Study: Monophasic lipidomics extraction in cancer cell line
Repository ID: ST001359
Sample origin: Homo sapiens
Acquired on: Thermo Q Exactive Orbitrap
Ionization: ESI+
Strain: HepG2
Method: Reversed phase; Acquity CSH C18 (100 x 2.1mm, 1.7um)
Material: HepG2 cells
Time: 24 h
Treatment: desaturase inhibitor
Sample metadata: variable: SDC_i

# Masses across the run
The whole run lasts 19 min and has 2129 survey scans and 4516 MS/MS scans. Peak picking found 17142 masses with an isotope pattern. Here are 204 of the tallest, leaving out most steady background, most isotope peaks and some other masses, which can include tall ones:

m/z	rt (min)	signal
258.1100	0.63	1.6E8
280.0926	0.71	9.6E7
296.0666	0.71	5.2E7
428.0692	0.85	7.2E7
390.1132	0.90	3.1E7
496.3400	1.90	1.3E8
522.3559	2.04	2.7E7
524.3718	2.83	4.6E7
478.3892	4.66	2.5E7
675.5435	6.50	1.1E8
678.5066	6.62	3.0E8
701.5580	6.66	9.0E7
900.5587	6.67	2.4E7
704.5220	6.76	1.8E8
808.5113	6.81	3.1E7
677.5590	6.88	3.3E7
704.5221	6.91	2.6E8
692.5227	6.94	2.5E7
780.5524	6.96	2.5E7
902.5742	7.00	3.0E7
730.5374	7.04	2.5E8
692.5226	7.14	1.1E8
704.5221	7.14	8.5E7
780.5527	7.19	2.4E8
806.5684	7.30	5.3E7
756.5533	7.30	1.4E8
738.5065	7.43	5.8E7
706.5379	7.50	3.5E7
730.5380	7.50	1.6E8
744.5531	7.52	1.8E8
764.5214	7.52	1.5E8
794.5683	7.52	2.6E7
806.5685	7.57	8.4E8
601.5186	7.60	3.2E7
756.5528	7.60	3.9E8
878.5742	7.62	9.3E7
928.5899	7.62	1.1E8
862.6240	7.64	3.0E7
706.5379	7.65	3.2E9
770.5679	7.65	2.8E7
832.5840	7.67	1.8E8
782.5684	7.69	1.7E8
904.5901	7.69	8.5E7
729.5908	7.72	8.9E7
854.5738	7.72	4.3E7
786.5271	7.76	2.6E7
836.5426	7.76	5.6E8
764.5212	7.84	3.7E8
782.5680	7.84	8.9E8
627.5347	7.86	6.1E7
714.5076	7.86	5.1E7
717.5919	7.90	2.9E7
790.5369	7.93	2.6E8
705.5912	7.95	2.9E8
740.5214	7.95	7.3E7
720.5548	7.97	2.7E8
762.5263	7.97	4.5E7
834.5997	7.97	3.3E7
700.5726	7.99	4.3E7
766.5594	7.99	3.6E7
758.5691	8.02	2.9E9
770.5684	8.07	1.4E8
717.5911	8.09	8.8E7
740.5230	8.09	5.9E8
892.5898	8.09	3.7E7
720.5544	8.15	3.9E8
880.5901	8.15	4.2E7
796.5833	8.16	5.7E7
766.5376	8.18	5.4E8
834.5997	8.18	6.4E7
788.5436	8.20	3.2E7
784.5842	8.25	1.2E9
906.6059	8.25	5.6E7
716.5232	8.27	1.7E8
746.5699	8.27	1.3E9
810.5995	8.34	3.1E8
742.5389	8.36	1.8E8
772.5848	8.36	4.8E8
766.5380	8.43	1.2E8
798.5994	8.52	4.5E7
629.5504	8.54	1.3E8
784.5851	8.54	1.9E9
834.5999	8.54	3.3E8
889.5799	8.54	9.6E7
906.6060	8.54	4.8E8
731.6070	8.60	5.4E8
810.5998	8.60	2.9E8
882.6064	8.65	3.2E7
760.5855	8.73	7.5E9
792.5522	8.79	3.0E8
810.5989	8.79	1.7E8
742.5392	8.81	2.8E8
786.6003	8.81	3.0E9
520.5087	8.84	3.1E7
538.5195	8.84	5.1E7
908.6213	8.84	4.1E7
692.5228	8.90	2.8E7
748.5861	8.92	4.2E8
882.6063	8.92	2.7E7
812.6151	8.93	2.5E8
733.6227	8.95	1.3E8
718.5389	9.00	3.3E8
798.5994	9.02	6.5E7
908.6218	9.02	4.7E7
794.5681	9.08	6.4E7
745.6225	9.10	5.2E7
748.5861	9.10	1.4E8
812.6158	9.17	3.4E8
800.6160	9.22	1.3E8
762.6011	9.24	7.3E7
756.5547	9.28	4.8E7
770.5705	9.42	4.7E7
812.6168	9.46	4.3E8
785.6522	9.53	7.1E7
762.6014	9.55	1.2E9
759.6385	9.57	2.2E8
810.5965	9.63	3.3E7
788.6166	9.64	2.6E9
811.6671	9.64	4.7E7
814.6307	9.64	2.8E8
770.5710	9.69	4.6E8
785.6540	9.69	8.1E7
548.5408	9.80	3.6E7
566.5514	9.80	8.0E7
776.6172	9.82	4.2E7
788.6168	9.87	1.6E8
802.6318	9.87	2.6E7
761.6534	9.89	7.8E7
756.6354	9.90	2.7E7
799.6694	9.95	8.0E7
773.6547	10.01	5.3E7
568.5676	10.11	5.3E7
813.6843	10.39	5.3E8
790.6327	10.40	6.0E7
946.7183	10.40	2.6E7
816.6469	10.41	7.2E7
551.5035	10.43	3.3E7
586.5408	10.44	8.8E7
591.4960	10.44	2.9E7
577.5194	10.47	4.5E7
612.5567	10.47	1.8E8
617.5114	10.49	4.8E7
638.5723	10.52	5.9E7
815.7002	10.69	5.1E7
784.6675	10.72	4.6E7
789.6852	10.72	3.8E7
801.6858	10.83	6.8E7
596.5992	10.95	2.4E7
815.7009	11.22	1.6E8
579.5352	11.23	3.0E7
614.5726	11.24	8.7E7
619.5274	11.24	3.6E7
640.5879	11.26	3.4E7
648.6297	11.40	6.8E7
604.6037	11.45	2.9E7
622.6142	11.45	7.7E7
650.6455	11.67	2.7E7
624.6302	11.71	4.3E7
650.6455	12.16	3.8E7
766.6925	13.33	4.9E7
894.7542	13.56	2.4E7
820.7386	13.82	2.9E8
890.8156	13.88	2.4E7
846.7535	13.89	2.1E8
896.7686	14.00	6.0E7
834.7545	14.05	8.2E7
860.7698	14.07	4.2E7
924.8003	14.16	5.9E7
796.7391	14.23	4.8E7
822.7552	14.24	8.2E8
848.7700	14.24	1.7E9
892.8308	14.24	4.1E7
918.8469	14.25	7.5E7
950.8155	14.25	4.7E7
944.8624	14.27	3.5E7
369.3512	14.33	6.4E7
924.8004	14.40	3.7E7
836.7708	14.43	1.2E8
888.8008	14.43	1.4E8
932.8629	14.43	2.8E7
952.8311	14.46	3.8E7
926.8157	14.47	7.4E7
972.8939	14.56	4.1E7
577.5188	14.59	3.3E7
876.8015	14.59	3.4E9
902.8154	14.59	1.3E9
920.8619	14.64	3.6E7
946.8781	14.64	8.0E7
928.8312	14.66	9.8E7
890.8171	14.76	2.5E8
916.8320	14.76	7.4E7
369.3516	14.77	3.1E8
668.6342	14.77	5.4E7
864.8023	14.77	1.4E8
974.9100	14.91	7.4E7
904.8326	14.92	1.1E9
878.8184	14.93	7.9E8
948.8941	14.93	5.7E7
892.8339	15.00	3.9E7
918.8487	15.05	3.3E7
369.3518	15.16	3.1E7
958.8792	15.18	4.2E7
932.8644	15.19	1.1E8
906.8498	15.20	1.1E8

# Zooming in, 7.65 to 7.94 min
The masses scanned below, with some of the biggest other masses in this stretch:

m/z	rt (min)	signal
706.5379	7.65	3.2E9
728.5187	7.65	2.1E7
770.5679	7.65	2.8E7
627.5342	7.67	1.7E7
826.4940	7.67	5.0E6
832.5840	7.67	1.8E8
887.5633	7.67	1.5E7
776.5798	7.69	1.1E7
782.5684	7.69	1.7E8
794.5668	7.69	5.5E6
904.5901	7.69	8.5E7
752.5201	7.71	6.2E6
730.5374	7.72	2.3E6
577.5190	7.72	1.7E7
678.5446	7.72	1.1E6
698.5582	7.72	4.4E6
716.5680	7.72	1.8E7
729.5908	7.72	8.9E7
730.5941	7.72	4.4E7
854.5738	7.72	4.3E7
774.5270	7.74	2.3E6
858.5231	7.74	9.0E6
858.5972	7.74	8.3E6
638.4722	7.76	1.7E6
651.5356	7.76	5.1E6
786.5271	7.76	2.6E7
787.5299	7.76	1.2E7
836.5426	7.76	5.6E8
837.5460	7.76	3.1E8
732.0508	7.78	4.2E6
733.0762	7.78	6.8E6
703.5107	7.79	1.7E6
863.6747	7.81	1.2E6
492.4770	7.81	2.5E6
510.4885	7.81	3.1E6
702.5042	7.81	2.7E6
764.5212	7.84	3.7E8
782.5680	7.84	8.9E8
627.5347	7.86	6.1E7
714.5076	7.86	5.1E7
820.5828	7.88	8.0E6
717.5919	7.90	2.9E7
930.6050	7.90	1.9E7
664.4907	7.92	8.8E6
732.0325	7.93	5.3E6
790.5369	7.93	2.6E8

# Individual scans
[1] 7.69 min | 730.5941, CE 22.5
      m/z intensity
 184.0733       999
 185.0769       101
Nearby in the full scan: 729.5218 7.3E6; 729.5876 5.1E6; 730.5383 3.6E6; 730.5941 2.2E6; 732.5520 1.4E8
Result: Lipid SM 36:2;O2 (C41H81N2O6P, [M+H]+); chains and positions are not fixed. What was isolated is the M+1 isotope of that ion. The spectrum may be mixed.

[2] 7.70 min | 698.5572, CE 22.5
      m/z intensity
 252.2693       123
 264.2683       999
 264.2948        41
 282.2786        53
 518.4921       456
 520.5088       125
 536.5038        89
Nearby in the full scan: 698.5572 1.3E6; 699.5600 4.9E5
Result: The fragments point to hexosylceramide: HexCer 18:1;O2/16:1, C40H75NO8, [M+H]+.
Peak formulas, by exact mass:
- 252.2693: C17H34N+
- 264.2683: C18H34N+
- 282.2786: C18H36NO+
- 518.4921: C34H64NO2+ loss of C6H12O6
- 520.5088: C34H66NO2+ loss of C6H10O6
- 536.5038: C34H66NO3+ loss of C6H10O5

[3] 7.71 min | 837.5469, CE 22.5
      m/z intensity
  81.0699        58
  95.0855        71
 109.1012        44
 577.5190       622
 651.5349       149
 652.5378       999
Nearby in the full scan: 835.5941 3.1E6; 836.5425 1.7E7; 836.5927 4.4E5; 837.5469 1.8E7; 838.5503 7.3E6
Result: Ion C43H82O13P+, likely [M+H]+ of C43H81O13P; structure open. Likely class: Glycerophospholipids.
Peak formulas, by exact mass:
- 81.0699: C6H9+
- 95.0855: C7H11+
- 109.1012: C8H13+
- 577.5190: C37H69O4+
- 651.5349: C36H76O7P+ loss of C7H6O6

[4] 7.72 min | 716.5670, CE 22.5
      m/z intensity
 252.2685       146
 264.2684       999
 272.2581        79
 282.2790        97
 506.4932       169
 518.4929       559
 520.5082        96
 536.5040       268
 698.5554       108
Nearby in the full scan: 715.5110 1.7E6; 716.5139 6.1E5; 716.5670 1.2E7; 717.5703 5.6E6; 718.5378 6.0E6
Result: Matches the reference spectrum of HexCer 34:1;O3: C40H77NO9, ion [M+H]+. Only the total of carbons and double bonds is known.
Peak formulas, by exact mass:
- 252.2685: C17H34N+
- 264.2684: C18H34N+
- 272.2581: C16H34NO2+
- 282.2790: C18H36NO+
- 506.4932: C33H64NO2+
- 520.5082: C34H66NO2+ loss of C6H12O7
- 536.5040: C34H66NO3+ loss of C6H12O6
- 698.5554: C40H76NO8+ loss of H2O

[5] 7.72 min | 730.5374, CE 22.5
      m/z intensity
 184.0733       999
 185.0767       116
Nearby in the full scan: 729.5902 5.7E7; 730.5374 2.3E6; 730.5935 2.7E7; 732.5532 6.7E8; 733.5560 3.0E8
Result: Ion C40H77NO8P+, likely [M+H]+ of C40H76NO8P; structure open. Likely class: Glycerophospholipids. The spectrum may be mixed.
Peak formulas, by exact mass:
- 184.0733: C5H15NO4P+

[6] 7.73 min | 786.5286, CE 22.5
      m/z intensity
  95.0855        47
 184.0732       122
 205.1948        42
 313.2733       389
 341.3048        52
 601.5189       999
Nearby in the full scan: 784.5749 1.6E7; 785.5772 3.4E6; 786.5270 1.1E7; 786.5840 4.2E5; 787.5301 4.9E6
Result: Lipid: PS 36:3 (C42H76NO10P, [M+H]+). Sum composition; the individual chains are not resolved.
Peak formulas, by exact mass:
- 95.0855: C7H11+
- 205.1948: C15H25+
- 313.2733: C19H37O3+
- 341.3048: C21H41O3+
- 601.5189: C39H69O4+ loss of C3H8NO6P

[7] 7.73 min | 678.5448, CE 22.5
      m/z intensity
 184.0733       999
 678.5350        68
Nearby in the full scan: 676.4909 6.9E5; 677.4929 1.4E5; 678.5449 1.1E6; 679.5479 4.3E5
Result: [M+H]+ of PC O-29:0, C37H76NO7P (rule-based lipid annotation). Only the total of carbons and double bonds is known.
Peak formulas, by exact mass:
- 184.0733: C5H15NO4P+
- 678.5350: C37H77NO7P+ precursor

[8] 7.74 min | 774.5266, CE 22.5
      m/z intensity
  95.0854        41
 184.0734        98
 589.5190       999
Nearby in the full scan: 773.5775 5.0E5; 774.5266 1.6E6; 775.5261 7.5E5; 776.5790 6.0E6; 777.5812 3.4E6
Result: Lipid: PS 35:2 (C41H76NO10P, [M+H]+). Sum composition; the individual chains are not resolved.
Peak formulas, by exact mass:
- 95.0854: C7H11+
- 589.5190: C38H69O4+ loss of C3H8NO6P

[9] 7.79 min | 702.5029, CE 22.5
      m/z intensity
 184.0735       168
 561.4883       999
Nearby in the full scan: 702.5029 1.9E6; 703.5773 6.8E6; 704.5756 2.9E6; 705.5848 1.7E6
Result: Ion formula C38H73NO8P+; adduct and structure open. Likely class: Glycerophospholipids.
Peak formulas, by exact mass:
- 184.0735: C5H15NO4P+
- 561.4883: C36H65O4+ loss of C2H8NO4P

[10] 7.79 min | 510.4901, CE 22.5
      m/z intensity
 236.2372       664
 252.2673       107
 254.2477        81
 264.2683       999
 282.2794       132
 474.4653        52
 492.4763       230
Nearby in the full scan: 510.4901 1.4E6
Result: Cer 32:1;O2, C32H63NO3, [M+H]+; ceramide by its class-specific fragments. Only the total of carbons and double bonds is known.
Peak formulas, by exact mass:
- 236.2372: C16H30N+
- 252.2673: C17H34N+
- 254.2477: C16H32NO+
- 264.2683: C18H34N+
- 282.2794: C18H36NO+
- 474.4653: C32H60NO+ loss of 2 H2O
- 492.4763: C32H62NO2+ loss of H2O

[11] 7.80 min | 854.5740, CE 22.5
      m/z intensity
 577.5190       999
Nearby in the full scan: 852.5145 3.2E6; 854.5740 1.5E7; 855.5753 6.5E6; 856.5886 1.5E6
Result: Level 3: PI 34:1 | C43H81O13P | [M+NH4]+. Sum composition; the individual chains are not resolved.
Peak formulas, by exact mass:
- 577.5190: C37H69O4+

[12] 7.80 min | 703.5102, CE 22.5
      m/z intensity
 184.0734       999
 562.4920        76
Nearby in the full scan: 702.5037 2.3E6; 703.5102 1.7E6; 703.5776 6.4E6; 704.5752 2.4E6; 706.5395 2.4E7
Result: Ion formula C38H73NO8P+; adduct and structure open. Likely class: Glycerophospholipids. What was isolated is the M+1 isotope of that ion. The spectrum may be mixed.

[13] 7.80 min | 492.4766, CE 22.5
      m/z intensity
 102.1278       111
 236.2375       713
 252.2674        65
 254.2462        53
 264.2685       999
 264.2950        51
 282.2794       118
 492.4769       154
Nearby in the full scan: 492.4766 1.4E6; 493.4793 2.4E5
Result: Elutes with scan 10, and together they fit one molecule, C32H63NO3, as [M+H]+ there and [M+H-H2O]+ here. That would make the ion C32H62NO2+.
Peak formulas, by exact mass:
- 102.1278: C6H16N+
- 236.2375: C16H30N+
- 252.2674: C17H34N+
- 264.2685: C18H34N+
- 282.2794: C18H36NO+
- 492.4769: C32H62NO2+ precursor

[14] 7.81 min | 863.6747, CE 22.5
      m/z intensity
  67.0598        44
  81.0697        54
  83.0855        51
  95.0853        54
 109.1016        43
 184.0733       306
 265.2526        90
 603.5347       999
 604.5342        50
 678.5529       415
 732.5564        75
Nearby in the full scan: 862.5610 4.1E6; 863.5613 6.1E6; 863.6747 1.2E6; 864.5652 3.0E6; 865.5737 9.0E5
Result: Small ions: 95.0853 C7H11+, 83.0855 C6H11+, 81.0697 C6H9+. Formula: undetermined. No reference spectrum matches. The spectrum may be mixed.

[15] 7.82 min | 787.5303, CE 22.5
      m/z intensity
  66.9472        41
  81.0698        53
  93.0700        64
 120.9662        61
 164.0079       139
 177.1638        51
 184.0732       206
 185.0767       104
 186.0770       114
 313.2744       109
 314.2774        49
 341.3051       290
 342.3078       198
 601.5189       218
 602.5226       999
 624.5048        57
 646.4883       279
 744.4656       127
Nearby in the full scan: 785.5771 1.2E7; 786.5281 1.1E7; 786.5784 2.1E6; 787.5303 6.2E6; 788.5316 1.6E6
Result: Ion formula C42H77NO10P+; adduct and structure open. What was isolated is the M+1 isotope of that ion.

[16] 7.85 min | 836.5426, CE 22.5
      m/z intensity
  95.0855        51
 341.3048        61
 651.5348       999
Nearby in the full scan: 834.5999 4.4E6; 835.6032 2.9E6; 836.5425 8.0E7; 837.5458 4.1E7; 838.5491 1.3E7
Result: PS 40:6, C46H78NO10P, [M+H]+; phosphatidylserine by its class-specific fragments.
Peak formulas, by exact mass:
- 95.0855: C7H11+
- 341.3048: C21H41O3+

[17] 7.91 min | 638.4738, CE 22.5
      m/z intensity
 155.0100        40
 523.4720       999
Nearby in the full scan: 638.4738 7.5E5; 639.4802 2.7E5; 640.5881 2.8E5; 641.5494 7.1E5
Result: Best ion formula, uncertain: C33H69NO8P+.

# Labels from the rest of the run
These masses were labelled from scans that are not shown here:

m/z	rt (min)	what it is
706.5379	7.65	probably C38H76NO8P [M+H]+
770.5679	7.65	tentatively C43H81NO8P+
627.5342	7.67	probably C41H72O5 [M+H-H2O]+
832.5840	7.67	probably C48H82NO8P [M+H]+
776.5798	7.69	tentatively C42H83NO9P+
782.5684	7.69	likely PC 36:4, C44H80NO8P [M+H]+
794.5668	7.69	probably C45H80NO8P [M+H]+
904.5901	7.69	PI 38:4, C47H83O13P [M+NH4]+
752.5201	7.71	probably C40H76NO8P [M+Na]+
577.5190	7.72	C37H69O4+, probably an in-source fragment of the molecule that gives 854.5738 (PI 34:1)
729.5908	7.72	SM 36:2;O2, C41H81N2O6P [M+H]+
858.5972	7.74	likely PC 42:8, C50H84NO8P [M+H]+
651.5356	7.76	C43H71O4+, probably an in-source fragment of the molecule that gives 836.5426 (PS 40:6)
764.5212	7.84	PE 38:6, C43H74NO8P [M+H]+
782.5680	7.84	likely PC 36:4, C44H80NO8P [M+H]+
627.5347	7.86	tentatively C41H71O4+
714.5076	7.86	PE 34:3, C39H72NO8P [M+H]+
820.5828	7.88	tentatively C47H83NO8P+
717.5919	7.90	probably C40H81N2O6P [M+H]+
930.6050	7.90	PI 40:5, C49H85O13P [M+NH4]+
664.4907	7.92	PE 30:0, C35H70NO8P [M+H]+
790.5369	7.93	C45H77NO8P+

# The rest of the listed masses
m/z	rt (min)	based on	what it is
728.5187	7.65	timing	probably [M+Na]+ of the molecule that gives 706.5379 (C38H76NO8P)
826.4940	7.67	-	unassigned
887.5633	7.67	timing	probably [M+H]+ of the molecule that gives 904.5901 (PI 38:4)
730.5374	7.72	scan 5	probably C40H76NO8P [M+H]+ (the spectrum may be mixed)
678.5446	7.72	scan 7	PC O-29:0, C37H76NO7P [M+H]+
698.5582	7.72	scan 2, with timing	HexCer 18:1;O2/16:1, C40H75NO8 [M+H]+, though it may just be [M+H-H2O]+ of the molecule that gives 716.5680 (putatively HexCer 34:1;O3)
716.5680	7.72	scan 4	putatively HexCer 34:1;O3, C40H77NO9 [M+H]+
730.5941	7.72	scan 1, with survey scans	probably an isotope peak of 729.5908
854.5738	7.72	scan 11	PI 34:1, C43H81O13P [M+NH4]+
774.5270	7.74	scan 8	PS 35:2, C41H76NO10P [M+H]+
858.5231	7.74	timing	probably [M+Na]+ of the molecule that gives 836.5426 (PS 40:6)
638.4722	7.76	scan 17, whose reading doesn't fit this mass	unassigned
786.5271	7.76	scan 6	PS 36:3, C42H76NO10P [M+H]+
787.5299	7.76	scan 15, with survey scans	probably an isotope peak of 786.5271
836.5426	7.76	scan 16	PS 40:6, C46H78NO10P [M+H]+
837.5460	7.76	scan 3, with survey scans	probably an isotope peak of 836.5426, and not the ion that its scan alone suggests
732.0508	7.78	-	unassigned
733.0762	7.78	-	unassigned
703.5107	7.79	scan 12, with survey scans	probably an isotope peak of 702.5042
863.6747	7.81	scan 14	unassigned
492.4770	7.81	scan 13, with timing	probably [M+H-H2O]+ of the molecule that gives 510.4885 (Cer 32:1;O2)
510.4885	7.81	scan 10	Cer 32:1;O2, C32H63NO3 [M+H]+
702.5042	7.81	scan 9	C38H73NO8P+
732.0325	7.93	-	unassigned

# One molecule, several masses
- At 7.65 min, 2 masses probably come from one molecule, C38H76NO8P: 706.5379 [M+H]+ and 728.5187 [M+Na]+.
- At 7.69 min, 2 masses probably come from one molecule, PI 38:4 (C47H83O13P): 904.5901 [M+NH4]+ and 887.5633 [M+H]+.
- At 7.72 min, 2 masses probably come from one molecule, PI 34:1 (C43H81O13P): 854.5738 [M+NH4]+ and 577.5190 fragment.
- At 7.76 min, 3 masses probably come from one molecule, PS 40:6 (C46H78NO10P): 836.5426 [M+H]+, 858.5231 [M+Na]+ and 651.5356 fragment.
- At 7.81 min, 2 masses probably come from one molecule, Cer 32:1;O2 (C32H63NO3): 510.4885 [M+H]+ and 492.4770 [M+H-H2O]+.